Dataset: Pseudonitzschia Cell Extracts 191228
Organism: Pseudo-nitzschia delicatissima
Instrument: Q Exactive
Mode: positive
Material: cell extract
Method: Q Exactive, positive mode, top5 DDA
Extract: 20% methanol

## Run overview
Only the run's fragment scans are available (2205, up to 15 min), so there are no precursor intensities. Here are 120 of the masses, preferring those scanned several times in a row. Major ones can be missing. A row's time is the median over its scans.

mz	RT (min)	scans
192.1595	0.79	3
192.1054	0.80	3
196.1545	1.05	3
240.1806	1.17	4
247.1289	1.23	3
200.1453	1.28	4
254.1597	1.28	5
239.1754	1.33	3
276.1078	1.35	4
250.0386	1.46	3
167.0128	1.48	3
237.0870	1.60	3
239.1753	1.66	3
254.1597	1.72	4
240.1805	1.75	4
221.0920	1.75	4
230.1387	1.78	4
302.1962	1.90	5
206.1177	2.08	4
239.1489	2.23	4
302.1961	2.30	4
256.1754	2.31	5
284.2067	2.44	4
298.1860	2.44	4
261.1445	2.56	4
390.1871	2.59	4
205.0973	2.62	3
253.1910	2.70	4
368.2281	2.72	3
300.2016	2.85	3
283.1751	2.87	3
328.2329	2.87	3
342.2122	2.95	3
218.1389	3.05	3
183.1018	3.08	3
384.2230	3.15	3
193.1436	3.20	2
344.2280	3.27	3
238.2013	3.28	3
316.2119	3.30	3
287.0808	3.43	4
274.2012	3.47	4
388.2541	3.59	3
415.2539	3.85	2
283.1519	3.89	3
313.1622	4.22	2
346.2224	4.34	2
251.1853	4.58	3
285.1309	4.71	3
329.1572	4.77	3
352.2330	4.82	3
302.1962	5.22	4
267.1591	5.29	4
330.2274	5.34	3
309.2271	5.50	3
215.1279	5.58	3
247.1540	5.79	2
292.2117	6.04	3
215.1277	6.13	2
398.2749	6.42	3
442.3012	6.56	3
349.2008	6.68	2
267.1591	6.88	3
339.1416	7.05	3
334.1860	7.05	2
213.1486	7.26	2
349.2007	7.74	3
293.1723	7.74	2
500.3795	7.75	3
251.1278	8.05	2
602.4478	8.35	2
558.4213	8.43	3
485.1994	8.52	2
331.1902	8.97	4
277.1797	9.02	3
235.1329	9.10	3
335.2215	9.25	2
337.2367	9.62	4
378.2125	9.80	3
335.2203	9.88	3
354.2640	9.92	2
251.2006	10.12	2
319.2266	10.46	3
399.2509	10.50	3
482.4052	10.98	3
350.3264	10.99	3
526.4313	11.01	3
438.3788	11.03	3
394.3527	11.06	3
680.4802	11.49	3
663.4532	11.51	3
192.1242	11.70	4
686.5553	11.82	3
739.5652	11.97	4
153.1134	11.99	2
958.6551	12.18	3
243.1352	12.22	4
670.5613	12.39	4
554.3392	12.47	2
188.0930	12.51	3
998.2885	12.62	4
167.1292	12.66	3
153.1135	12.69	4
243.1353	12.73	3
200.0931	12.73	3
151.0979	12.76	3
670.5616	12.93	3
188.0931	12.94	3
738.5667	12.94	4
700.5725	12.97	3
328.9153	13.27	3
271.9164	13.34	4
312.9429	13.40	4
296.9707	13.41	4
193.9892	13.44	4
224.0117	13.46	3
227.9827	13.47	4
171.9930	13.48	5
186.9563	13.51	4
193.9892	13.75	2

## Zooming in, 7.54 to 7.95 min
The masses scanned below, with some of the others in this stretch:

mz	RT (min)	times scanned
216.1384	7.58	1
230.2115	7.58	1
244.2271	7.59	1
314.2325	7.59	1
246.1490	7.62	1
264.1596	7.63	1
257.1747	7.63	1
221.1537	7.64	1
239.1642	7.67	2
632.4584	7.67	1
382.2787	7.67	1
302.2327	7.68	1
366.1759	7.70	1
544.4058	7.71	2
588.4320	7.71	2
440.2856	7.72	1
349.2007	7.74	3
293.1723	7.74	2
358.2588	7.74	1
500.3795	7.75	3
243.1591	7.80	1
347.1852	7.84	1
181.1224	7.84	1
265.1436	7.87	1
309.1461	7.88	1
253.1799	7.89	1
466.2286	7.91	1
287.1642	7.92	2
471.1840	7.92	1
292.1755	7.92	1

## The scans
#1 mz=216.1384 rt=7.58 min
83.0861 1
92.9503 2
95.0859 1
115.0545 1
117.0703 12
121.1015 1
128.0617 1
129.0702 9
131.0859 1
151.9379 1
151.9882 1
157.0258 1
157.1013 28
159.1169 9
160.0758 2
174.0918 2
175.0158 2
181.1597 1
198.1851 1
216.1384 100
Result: The ion is C14H18NO+. Confidence 0.99.
Annotated peaks: 117.0703 C9H9+ (C5H9NO lost); 129.0702 C10H9+ (C4H9NO lost); 157.1013 C12H13+ (C2H5NO lost); 159.1169 C12H15+ (C2H3NO lost); 160.0758 C10H10NO+ (C4H8 lost); 174.0918 C11H12NO+ (C3H6 lost); 216.1384 C14H18NO+ precursor

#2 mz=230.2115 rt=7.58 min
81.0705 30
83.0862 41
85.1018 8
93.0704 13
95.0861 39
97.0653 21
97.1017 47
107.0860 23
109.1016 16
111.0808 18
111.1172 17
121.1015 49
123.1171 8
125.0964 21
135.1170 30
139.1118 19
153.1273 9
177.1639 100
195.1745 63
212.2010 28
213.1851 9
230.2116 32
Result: Likely formula C13H27NO2 ([M+H]+, ion C13H28NO2+). Confidence 0.80. Class: Fatty Acyls.
Chance of each structure for C13H27NO2 [M+H]+: NC(=O)CCCCCCCCCCCCO (in silico), p=0.07; 13-amino-tridecanoic acid, NCCCCCCCCCCCCC(=O)O, p=0.05; 12-aminotridecanoic acid, CC(N)CCCCCCCCCCC(=O)O, p=0.05; not listed, p=0.83
Annotated peaks: 81.0705 C6H9+; 83.0862 C6H11+; 85.1018 C6H13+; 93.0704 C7H9+; 95.0861 C7H11+; 97.0653 C6H9O+; 97.1017 C7H13+; 107.0860 C8H11+; 109.1016 C8H13+; 111.0808 C7H11O+; 111.1172 C8H15+; 121.1015 C9H13+; 123.1171 C9H15+; 125.0964 C8H13O+; 135.1170 C10H15+; 153.1273 C10H17O+; 177.1639 C13H21+ (2 H2O + NH3 lost); 195.1745 C13H23O+ (H2O + NH3 lost); 212.2010 C13H26NO+ (H2O lost); 213.1851 C13H25O2+ (NH3 lost); 230.2116 C13H28NO2+ precursor

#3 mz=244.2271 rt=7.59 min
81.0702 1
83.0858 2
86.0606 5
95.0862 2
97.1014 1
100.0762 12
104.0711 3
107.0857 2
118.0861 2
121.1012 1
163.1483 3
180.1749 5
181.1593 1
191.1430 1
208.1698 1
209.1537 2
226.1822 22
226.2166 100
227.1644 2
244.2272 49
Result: Likely formula C14H29NO2 ([M+H]+, ion C14H30NO2+). Confidence 0.85.
Annotated peaks: 86.0606 C4H8NO+; 100.0762 C5H10NO+; 180.1749 C12H22N+; 226.2166 C14H28NO+ (H2O lost); 244.2272 C14H30NO2+ precursor

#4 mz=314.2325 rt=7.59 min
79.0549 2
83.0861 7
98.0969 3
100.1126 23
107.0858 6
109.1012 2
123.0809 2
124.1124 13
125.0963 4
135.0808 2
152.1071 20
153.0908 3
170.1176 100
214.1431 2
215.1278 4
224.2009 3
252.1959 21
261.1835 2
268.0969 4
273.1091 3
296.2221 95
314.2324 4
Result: The ion is C17H32NO4+. Confidence 0.97.
Annotated peaks: 83.0861 C6H11+; 100.1126 C6H14N+; 107.0858 C8H11+; 124.1124 C8H14N+; 125.0963 C8H13O+; 152.1071 C9H14NO+; 170.1176 C9H16NO2+; 252.1959 C15H26NO2+ (C2H6O2 lost); 296.2221 C17H30NO3+ (H2O lost); 314.2324 C17H32NO4+ precursor

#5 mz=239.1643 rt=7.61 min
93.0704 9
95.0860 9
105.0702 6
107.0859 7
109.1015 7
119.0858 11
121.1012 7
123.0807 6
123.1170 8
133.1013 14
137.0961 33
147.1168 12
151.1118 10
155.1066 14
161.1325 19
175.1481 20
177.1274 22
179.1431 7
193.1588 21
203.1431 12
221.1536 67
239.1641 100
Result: The ion is C14H23O3+. Confidence 1.00.
Annotated peaks: 93.0704 C7H9+; 95.0860 C7H11+; 105.0702 C8H9+; 107.0859 C8H11+; 109.1015 C8H13+; 119.0858 C9H11+; 121.1012 C9H13+; 123.0807 C8H11O+; 123.1170 C9H15+; 133.1013 C10H13+; 137.0961 C9H13O+; 147.1168 C11H15+ (C3H8O3 lost); 151.1118 C10H15O+ (C4H8O2 lost); 155.1066 C9H15O2+ (C5H8O lost); 161.1325 C12H17+ (C2H6O3 lost); 175.1481 C13H19+ (CH2O2 + H2O lost); 177.1274 C12H17O+ (C2H6O2 lost); 179.1431 C12H19O+ (C2H4O2 lost); 193.1588 C13H21O+ (CH2O2 lost); 203.1431 C14H19O+ (2 H2O lost); 221.1536 C14H21O2+ (H2O lost); 239.1641 C14H23O3+ precursor

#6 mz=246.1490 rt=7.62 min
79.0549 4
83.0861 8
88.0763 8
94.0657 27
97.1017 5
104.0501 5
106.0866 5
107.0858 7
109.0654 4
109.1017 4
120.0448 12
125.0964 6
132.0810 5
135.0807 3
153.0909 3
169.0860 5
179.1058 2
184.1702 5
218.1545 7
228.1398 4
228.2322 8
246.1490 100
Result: [M+H-H2O]+ of C15H21NO3, probably 9-anilino-9-oxononanoic acid, O=C(O)CCCCCCCC(=O)Nc1ccccc1. Confidence 0.79.
Chance of each structure for C15H21NO3 [M+H-H2O]+: 9-anilino-9-oxononanoic acid, O=C(O)CCCCCCCC(=O)Nc1ccccc1, p=0.79; not listed, p=0.21
Annotated peaks: 79.0549 C6H7+ (*c1ccccc1); 83.0861 C6H11+; 88.0763 C4H10NO+; 94.0657 C6H8N+ (*Nc1ccccc1); 97.1017 C7H13+; 104.0501 C7H6N+; 106.0866 C4H12NO2+; 107.0858 C8H11+; 109.0654 C7H9O+; 109.1017 C8H13+; 120.0448 C7H6NO+ (*C(=O)Nc1ccccc1); 125.0964 C8H13O+; 132.0810 C9H10N+; 135.0807 C9H11O+; 153.0909 C9H13O2+ (C6H7N lost); 218.1545 C14H20NO+ (CO lost); 228.1398 C15H18NO+ (H2O lost); 246.1490 C15H20NO2+ precursor

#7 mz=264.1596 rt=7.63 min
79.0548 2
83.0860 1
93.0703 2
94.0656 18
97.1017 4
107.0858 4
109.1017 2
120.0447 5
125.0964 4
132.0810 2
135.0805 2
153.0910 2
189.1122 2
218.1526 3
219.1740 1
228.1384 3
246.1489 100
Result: Appears at about the same time as scan 6, and together they fit one molecule, C15H21NO3, as [M+H-H2O]+ there and [M+H]+ here. That would make the ion C15H22NO3+.
Annotated peaks: 94.0656 C6H8N+; 120.0447 C7H6NO+; 125.0964 C8H13O+; 246.1489 C15H20NO2+ (H2O lost)

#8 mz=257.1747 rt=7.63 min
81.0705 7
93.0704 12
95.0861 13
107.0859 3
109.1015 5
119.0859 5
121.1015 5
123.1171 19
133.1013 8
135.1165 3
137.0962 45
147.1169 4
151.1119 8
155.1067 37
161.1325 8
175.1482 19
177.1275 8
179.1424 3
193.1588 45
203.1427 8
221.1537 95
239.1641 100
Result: The ion is C14H25O4+. Confidence 1.00.
Annotated peaks: 81.0705 C6H9+; 93.0704 C7H9+; 95.0861 C7H11+; 109.1015 C8H13+; 119.0859 C9H11+; 121.1015 C9H13+; 123.1171 C9H15+; 133.1013 C10H13+; 137.0962 C9H13O+; 147.1169 C11H15+; 151.1119 C10H15O+; 155.1067 C9H15O2+; 161.1325 C12H17+; 175.1482 C13H19+; 177.1275 C12H17O+; 193.1588 C13H21O+ (CH2O2 + H2O lost); 203.1427 C14H19O+ (3 H2O lost); 221.1537 C14H21O2+ (2 H2O lost); 239.1641 C14H23O3+ (H2O lost)

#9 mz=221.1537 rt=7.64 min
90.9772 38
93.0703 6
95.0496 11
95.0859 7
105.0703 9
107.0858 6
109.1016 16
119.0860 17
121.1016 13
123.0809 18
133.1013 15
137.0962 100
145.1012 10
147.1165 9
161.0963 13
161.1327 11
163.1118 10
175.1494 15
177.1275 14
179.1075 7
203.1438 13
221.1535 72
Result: The ion is C14H21O2+. Confidence 1.00.
Annotated peaks: 93.0703 C7H9+; 95.0496 C6H7O+; 95.0859 C7H11+; 105.0703 C8H9+; 107.0858 C8H11+; 109.1016 C8H13+; 119.0860 C9H11+; 121.1016 C9H13+; 123.0809 C8H11O+ (C6H10O lost); 133.1013 C10H13+ (C4H8O2 lost); 137.0962 C9H13O+ (C5H8O lost); 145.1012 C11H13+ (C3H8O2 lost); 147.1165 C11H15+ (C3H6O2 lost); 161.0963 C11H13O+ (C3H8O lost); 161.1327 C12H17+ (C2H4O2 lost); 163.1118 C11H15O+ (C3H6O lost); 175.1494 C13H19+ (CH2O2 lost); 177.1275 C12H17O+ (C2H4O lost); 179.1075 C11H15O2+ (C3H6 lost); 203.1438 C14H19O+ (H2O lost); 221.1535 C14H21O2+ precursor

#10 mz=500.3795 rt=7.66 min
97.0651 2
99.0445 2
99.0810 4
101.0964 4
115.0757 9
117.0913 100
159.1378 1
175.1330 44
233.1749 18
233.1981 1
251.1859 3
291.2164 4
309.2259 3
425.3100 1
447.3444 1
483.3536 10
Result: [M+NH4]+ of C24H50O9, probably PPG (8), CC(O)COC(C)COC(C)COC(C)COC(C)COC(C)COC(C)COC(C)CO. Confidence 0.77. Class: Organooxygen compounds.
Chance of each structure for C24H50O9 [M+NH4]+: PPG (8), CC(O)COC(C)COC(C)COC(C)COC(C)COC(C)COC(C)COC(C)CO, p=0.77; OCCCOCCCOCCCOCCCOCCCOCCCOCCCOCCCO, p=0.05; CC(O)COC(C)COC(C)COC(C)COCC(C)OCC(C)OCC(C)OCC(C)O, p=0.04; not listed, p=0.14
Annotated peaks: 115.0757 C6H11O2+; 117.0913 C6H13O2+; 175.1330 C9H19O3+; 233.1749 C12H25O4+; 483.3536 C24H51O9+ (NH3 lost)

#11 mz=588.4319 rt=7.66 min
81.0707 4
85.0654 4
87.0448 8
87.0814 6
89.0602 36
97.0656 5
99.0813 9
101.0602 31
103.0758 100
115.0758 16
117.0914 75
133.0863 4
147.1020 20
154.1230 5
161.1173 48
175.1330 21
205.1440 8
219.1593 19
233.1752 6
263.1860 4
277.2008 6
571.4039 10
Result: Likely formula C28H58O11 ([M+NH4]+, ion C28H62NO11+). Confidence 0.95. Class: Organooxygen compounds.
Annotated peaks: 85.0654 C5H9O+; 87.0448 C4H7O2+; 87.0814 C5H11O+; 89.0602 C4H9O2+; 97.0656 C6H9O+; 99.0813 C6H11O+; 101.0602 C5H9O2+; 103.0758 C5H11O2+; 115.0758 C6H11O2+; 117.0914 C6H13O2+; 133.0863 C6H13O3+; 147.1020 C7H15O3+; 154.1230 C9H16NO+; 161.1173 C8H17O3+; 175.1330 C9H19O3+; 205.1440 C10H21O4+; 219.1593 C11H23O4+; 233.1752 C12H25O4+; 263.1860 C13H27O5+; 277.2008 C14H29O5+

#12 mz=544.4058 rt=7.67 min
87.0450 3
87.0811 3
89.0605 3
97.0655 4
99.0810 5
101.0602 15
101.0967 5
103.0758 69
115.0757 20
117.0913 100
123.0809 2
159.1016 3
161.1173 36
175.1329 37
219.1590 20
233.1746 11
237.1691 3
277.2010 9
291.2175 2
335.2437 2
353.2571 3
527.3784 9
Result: Likely formula C26H54O10 ([M+NH4]+, ion C26H58NO10+). Confidence 0.99.
Chance of each structure for C26H54O10 [M+NH4]+: CC(O)COC(C)COC(C)COC(C)COC(C)COC(C)COC(C)COC(C)COCCO (in silico), p=0.15; CCOCC(O)COC(C)COC(C)COC(C)COC(C)COC(C)COC(C)COC(C)CO, p=0.05; CC(CO)OCC(C)OCC(C)OCC(C)OCC(C)OCC(C)OCC(C)OCC(C)OCCO (in silico), p=0.05; not listed, p=0.75
Annotated peaks: 99.0810 C6H11O+; 101.0602 C5H9O2+; 101.0967 C6H13O+; 103.0758 C5H11O2+; 115.0757 C6H11O2+; 117.0913 C6H13O2+; 161.1173 C8H17O3+; 175.1329 C9H19O3+; 219.1590 C11H23O4+; 233.1746 C12H25O4+; 277.2010 C14H29O5+

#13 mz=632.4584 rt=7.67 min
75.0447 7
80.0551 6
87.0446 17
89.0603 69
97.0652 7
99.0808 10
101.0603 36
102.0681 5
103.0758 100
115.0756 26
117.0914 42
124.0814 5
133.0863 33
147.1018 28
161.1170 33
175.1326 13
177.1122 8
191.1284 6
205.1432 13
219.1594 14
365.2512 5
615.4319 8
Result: Likely formula C30H62O12 ([M+NH4]+, ion C30H66NO12+). Confidence 0.97. Class: Organooxygen compounds.
Annotated peaks: 75.0447 C3H7O2+; 87.0446 C4H7O2+; 89.0603 C4H9O2+; 97.0652 C6H9O+; 99.0808 C6H11O+; 101.0603 C5H9O2+; 103.0758 C5H11O2+; 115.0756 C6H11O2+; 117.0914 C6H13O2+; 133.0863 C6H13O3+; 147.1018 C7H15O3+; 161.1170 C8H17O3+; 175.1326 C9H19O3+; 177.1122 C8H17O4+; 191.1284 C9H19O4+; 205.1432 C10H21O4+; 219.1594 C11H23O4+; 615.4319 C30H63O12+ (NH3 lost)

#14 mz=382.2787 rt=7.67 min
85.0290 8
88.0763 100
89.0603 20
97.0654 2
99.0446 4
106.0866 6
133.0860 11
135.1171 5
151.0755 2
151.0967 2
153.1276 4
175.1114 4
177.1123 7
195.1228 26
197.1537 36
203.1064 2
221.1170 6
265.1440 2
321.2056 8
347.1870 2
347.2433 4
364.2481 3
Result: Small ions: 135.1171 C10H15+, 133.0860 C6H13O3+, 106.0866 C4H12NO2+, 89.0603 C4H9O2+, 88.0763 C4H10NO+, 85.0290 C4H5O2+. Often a marker: 89.0603 (polyethylene glycol unit); isomers are possible. No formula scored well. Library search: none.

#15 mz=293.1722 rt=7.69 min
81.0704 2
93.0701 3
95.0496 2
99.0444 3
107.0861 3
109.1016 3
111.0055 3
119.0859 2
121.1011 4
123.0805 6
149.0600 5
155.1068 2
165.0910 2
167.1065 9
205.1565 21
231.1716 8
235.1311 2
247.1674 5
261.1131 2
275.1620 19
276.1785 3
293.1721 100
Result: Likely formula C15H26O4 ([M+Na]+, ion C15H26NaO4+). Confidence 0.77.
Annotated peaks: 81.0704 C6H9+; 93.0701 C7H9+; 95.0496 C6H7O+; 99.0444 C5H7O2+; 107.0861 C8H11+; 109.1016 C8H13+; 111.0055 C3H4NaO3+; 119.0859 C9H11+; 121.1011 C9H13+; 123.0805 C8H11O+; 149.0600 C9H9O2+; 155.1068 C9H15O2+; 165.0910 C10H13O2+; 167.1065 C10H15O2+; 205.1565 C12H22NaO+ (C3H4O3 lost); 231.1716 C14H24NaO+ (CH2O3 lost); 235.1311 C12H20NaO3+ (C3H6O lost); 247.1674 C14H24NaO2+ (CH2O2 lost); 275.1620 C15H24NaO3+ (H2O lost); 293.1721 C15H26NaO4+ precursor

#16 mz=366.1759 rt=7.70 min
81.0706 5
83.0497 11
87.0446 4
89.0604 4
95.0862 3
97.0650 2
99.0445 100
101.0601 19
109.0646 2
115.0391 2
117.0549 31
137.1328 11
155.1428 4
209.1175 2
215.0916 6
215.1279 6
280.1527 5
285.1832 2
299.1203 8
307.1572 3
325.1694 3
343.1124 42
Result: Tentative composition C15H28NO9+. Confidence 0.80.
Annotated peaks: 81.0706 C6H9+; 83.0497 C5H7O+; 99.0445 C5H7O2+; 101.0601 C5H9O2+; 117.0549 C5H9O3+; 137.1328 C10H17+; 155.1428 C10H19O+; 215.0916 C10H15O5+; 215.1279 C11H19O4+

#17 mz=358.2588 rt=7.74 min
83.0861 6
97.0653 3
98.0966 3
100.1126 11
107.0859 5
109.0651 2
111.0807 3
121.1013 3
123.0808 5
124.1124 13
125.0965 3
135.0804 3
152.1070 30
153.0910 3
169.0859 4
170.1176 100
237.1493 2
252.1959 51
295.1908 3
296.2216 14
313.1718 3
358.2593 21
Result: Likely formula C19H35NO5 ([M+H]+, ion C19H36NO5+). Confidence 0.83.
Chance of each structure for C19H35NO5 [M+H]+: O=C(CCCCCCCC(=O)OCCOCCO)NC1CCCCC1 (in silico), p=0.19; not listed, p=0.81
Annotated peaks: 83.0861 C6H11+; 100.1126 C6H14N+; 107.0859 C8H11+; 123.0808 C8H11O+; 124.1124 C8H14N+; 152.1070 C9H14NO+; 170.1176 C9H16NO2+; 252.1959 C15H26NO2+; 358.2593 C19H36NO5+ precursor

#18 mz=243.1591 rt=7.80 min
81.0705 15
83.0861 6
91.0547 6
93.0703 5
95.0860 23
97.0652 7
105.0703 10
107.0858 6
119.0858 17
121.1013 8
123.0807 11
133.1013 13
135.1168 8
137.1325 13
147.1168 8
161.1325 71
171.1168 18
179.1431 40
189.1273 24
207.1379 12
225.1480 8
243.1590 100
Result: A weak lead: FA 13:2;O2, C13H22O4, [M+H]+. Confidence 0.51.
Annotated peaks: 81.0705 C6H9+; 83.0861 C6H11+; 91.0547 C7H7+; 93.0703 C7H9+; 95.0860 C7H11+; 97.0652 C6H9O+; 105.0703 C8H9+; 107.0858 C8H11+; 119.0858 C9H11+; 121.1013 C9H13+; 123.0807 C8H11O+; 133.1013 C10H13+; 135.1168 C10H15+; 137.1325 C10H17+; 147.1168 C11H15+; 161.1325 C12H17+; 171.1168 C13H15+; 179.1431 C12H19O+ (CH2O2 + H2O lost); 189.1273 C13H17O+ (3 H2O lost); 207.1379 C13H19O2+ (2 H2O lost); 243.1590 C13H23O4+ precursor

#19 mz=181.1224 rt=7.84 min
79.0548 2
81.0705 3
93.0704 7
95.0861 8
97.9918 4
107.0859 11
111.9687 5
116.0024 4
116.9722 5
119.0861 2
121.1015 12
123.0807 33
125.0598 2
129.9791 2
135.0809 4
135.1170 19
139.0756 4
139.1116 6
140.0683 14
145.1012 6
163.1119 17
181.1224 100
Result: Likely formula C11H16O2 ([M+H]+, ion C11H17O2+). Confidence 0.74.
Annotated peaks: 79.0548 C6H7+; 81.0705 C6H9+; 93.0704 C7H9+ (C4H8O2 lost); 95.0861 C7H11+ (C4H6O2 lost); 107.0859 C8H11+ (C3H6O2 lost); 119.0861 C9H11+ (C2H6O2 lost); 121.1015 C9H13+ (C2H4O2 lost); 123.0807 C8H11O+ (C3H6O lost); 125.0598 C7H9O2+ (C4H8 lost); 135.0809 C9H11O+ (C2H6O lost); 135.1170 C10H15+ (CH2O2 lost); 139.0756 C8H11O2+ (C3H6 lost); 139.1116 C9H15O+ (C2H2O lost); 145.1012 C11H13+ (2 H2O lost); 163.1119 C11H15O+ (H2O lost); 181.1224 C11H17O2+ precursor

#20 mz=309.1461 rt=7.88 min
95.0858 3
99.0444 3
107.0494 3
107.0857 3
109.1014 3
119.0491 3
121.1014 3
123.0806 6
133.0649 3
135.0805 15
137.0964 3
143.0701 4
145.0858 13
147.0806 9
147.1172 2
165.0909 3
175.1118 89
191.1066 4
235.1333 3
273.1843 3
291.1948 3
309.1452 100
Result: Tentative formulas, best first: C13H26O6P+, score 0.63; C18H22NaO3+, score 0.12. Top candidate: [M+H]+ of C13H25O6P. Assuming C13H26O6P+: peaks explained: 191.1066 C12H15O2+, 175.1118 C12H15O+, 147.0806 C10H11O+, 145.0858 C7H13O3+, 143.0701 C7H11O3+, 135.0805 C9H11O+, 123.0806 C8H11O+. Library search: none.

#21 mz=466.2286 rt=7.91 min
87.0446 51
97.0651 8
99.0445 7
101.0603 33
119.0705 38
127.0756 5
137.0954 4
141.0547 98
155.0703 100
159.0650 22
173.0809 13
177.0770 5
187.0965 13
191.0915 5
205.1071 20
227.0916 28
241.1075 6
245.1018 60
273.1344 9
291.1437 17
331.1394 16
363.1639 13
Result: Small ions: 155.0703 C8H11O3+, 141.0547 C7H9O3+, 119.0705 C5H11O3+, 101.0603 C5H9O2+, 99.0445 C5H7O2+, 97.0651 C6H9O+, 87.0446 C4H7O2+. No formula scored well. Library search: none.

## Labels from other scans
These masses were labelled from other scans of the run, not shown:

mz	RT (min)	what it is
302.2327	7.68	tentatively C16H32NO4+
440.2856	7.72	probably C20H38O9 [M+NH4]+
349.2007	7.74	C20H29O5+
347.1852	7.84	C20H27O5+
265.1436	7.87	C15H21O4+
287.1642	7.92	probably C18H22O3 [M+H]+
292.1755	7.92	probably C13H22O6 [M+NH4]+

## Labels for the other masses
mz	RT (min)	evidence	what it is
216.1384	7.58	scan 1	C14H18NO+
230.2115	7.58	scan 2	probably C13H27NO2 [M+H]+
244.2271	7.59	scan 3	probably C14H29NO2 [M+H]+
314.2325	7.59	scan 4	C17H32NO4+
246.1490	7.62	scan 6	likely 9-anilino-9-oxononanoic acid, C15H21NO3 [M+H-H2O]+
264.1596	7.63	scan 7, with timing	probably [M+H]+ of the molecule that gives 246.1490 (likely 9-anilino-9-oxononanoic acid)
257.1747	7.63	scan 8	C14H25O4+
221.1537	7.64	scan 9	C14H21O2+
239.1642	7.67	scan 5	C14H23O3+
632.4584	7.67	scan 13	probably C30H62O12 [M+NH4]+
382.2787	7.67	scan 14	unassigned
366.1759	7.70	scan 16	tentatively C15H28NO9+
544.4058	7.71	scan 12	probably C26H54O10 [M+NH4]+
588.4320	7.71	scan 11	probably C28H58O11 [M+NH4]+
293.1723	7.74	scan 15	probably C15H26O4 [M+Na]+
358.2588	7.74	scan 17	probably C19H35NO5 [M+H]+
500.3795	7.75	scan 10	likely PPG (8), C24H50O9 [M+NH4]+, usually a lab contaminant
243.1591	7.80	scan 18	tentatively FA 13:2;O2, C13H22O4 [M+H]+
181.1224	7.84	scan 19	probably C11H16O2 [M+H]+
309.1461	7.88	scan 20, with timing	probably [M+Na]+ of the molecule that gives 287.1642 (C18H22O3)
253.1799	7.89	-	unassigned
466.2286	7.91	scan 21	unassigned
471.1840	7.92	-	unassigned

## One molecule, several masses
- At 7.62 min, 2 masses probably come from one molecule, likely 9-anilino-9-oxononanoic acid (C15H21NO3): 246.1490 [M+H-H2O]+ and 264.1596 [M+H]+.
- At 7.92 min, 2 masses probably come from one molecule, C18H22O3: 287.1642 [M+H]+ and 309.1461 [M+Na]+.